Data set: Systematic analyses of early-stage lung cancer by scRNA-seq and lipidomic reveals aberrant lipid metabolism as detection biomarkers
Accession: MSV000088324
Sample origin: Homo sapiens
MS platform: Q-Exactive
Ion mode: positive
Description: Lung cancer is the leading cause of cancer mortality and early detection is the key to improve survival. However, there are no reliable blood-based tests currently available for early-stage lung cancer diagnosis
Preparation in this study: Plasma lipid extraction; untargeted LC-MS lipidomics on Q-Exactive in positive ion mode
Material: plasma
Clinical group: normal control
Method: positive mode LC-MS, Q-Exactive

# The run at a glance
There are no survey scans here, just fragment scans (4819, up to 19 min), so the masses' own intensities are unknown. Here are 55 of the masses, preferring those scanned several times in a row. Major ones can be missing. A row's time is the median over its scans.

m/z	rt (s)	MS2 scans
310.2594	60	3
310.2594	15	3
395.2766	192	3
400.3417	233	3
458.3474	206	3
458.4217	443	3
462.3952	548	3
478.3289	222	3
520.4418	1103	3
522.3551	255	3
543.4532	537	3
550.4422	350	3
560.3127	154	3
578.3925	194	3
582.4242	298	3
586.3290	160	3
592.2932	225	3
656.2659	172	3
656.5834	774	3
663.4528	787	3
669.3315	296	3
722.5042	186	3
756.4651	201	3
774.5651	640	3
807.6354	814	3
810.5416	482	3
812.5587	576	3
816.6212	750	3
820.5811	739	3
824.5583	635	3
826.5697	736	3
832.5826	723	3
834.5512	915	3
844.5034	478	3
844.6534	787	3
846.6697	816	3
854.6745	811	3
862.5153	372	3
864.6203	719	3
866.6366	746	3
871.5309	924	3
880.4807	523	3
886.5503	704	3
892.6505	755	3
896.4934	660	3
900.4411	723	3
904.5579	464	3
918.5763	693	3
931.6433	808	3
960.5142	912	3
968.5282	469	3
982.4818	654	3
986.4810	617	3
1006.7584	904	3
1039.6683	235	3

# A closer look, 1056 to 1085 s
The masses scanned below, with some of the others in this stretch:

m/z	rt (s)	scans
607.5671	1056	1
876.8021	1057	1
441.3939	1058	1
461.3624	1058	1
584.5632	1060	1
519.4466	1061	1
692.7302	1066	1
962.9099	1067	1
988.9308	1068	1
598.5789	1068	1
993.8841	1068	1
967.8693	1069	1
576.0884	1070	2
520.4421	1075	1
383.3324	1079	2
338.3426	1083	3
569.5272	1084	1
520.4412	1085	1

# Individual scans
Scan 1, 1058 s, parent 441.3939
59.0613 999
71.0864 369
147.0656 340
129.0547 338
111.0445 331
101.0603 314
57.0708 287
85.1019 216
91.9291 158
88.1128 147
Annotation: Ion C27H53O4+, likely [M+H]+ of C27H52O4; structure open. (p = 0.90). Class: Fatty Acyls.
Possible structures for C27H52O4 [M+H]+ (probability): CCCCCCCCCCCCCOC(=O)CCCCC(=O)OCCCCCCCC (in silico) (0.14) | other (0.86)
Assigned peaks: 57.0708: C4H9+ | 71.0864: C5H11+ | 85.1019: C6H13+ | 101.0603: C5H9O2+ | 111.0445: C6H7O2+ | 129.0547: C6H9O3+ | 147.0656: C6H11O4+

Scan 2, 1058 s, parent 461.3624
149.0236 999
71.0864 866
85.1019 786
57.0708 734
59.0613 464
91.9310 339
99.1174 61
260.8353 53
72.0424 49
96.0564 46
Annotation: Tentatively CC(C)CCCCCCCCOC(=O)c1ccccc1C(=O)OCCCCCCCC(C)C or a related isomer (C29H48O4, [M+H]+). (p = 0.51). Class: Benzene and substituted derivatives.
Possible structures for C29H48O4 [M+H]+ (probability): CC(C)CCCCCCCCOC(=O)c1ccccc1C(=O)OCCCCCCCC(C)C (0.08) | 1-O-decyl 2-O-undecyl benzene-1,2-dicarboxylate, CCCCCCCCCCCOC(=O)c1ccccc1C(=O)OCCCCCCCCCC (0.08) | CC(C)CCCCCCCCCCOC(=O)c1ccccc1C(=O)OCCCCCC(C)C (0.05) | 1-O-decyl 2-O-(9-methyldecyl) benzene-1,2-dicarboxylate, CCCCCCCCCCOC(=O)c1ccccc1C(=O)OCCCCCCCCC(C)C (0.04) | 2-O-(8-methylnonyl) 1-O-undecyl benzene-1,2-dicarboxylate, CCCCCCCCCCCOC(=O)c1ccccc1C(=O)OCCCCCCCC(C)C (0.03) | other (0.72)
Assigned peaks: 57.0708: C4H9+ | 71.0864: C5H11+ | 85.1019: C6H13+ | 99.1174: C7H15+ | 149.0236: C8H5O3+

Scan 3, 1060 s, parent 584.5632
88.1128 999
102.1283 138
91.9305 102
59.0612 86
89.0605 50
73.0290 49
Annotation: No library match. Formula candidates: C36H74NO4+ 0.44. Small ions: 102.1283 C6H16N+, 89.0605 C4H9O2+, 88.1128 C5H14N+, 59.0612 C2H7N2+.

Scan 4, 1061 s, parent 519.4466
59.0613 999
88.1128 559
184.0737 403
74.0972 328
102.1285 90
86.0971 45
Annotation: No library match. Formula: undetermined. Small ions: 102.1285 C6H16N+, 88.1128 C5H14N+, 74.0972 C4H12N+, 59.0613 C2H7N2+.

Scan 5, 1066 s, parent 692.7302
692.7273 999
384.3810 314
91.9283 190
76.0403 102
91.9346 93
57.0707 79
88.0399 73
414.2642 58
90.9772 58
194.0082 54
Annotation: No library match. Formula: undetermined. Small ions: 88.0399 C3H6NO2+, 76.0403 C2H6NO2+, 57.0707 C4H9+.

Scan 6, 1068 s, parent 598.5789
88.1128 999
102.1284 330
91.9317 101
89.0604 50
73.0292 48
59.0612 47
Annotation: Tentative composition C37H76NO4+. (p = 0.62).
Assigned peaks: 73.0292: C3H5O2+

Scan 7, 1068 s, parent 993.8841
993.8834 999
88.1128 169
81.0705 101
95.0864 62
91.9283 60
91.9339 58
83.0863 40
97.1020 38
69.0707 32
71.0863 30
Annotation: The ion is C63H118NaO6+. Another ion of the same compound would help confirm this.

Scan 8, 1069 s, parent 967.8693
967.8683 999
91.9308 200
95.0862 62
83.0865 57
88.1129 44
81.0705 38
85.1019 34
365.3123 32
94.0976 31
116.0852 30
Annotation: The ion is C61H116NaO6+. Another ion of the same compound would help confirm this.

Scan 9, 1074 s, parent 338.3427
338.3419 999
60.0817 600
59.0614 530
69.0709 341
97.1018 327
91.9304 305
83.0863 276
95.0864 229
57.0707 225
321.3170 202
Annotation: Ion C22H44NO+, likely [M+H]+ of C22H43NO; structure open. (p = 0.81).
Assigned peaks: 57.0707: C4H9+ | 60.0817: C3H10N+ | 69.0709: C5H9+ | 83.0863: C6H11+ | 95.0864: C7H11+ | 97.1018: C7H13+ | 321.3170: C22H41O+ loss of NH3 | 338.3419: C22H44NO+ (precursor)

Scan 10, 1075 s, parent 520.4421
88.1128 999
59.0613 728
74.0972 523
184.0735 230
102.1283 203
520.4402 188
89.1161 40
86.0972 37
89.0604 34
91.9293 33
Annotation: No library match. Formula: undetermined. Small ions: 102.1283 C6H16N+, 88.1128 C5H14N+, 74.0972 C4H12N+, 59.0613 C2H7N2+.

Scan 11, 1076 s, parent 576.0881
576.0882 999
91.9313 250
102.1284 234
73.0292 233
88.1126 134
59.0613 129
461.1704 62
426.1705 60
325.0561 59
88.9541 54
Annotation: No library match. Formula: undetermined. Small ions: 102.1284 C6H16N+, 88.1126 C5H14N+, 73.0292 C3H5O2+, 59.0613 C2H7N2+.

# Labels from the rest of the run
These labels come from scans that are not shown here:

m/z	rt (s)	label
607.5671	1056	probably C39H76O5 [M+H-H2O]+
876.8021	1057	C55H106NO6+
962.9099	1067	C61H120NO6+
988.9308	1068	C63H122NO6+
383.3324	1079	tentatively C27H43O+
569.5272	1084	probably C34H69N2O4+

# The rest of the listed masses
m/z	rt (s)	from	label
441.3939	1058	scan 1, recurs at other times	probably C27H52O4 [M+H]+ (perhaps background, or a peak's tail)
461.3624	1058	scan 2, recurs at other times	tentatively CC(C)CCCCCCCCOC(=O)c1ccccc1C(=O)OCCCCCCCC(C)C or an isomer, C29H48O4 [M+H]+, usually a lab contaminant (perhaps background, or a peak's tail)
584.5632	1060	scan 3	not assigned
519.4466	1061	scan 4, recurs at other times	not assigned (perhaps background, or a peak's tail)
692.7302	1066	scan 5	not assigned
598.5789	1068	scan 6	tentatively C37H76NO4+
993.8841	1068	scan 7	probably C63H118NaO6+
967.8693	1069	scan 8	probably C61H116NaO6+
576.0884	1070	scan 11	not assigned
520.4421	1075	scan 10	not assigned
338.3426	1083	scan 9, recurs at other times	probably C22H43NO [M+H]+ (perhaps background, or a peak's tail)
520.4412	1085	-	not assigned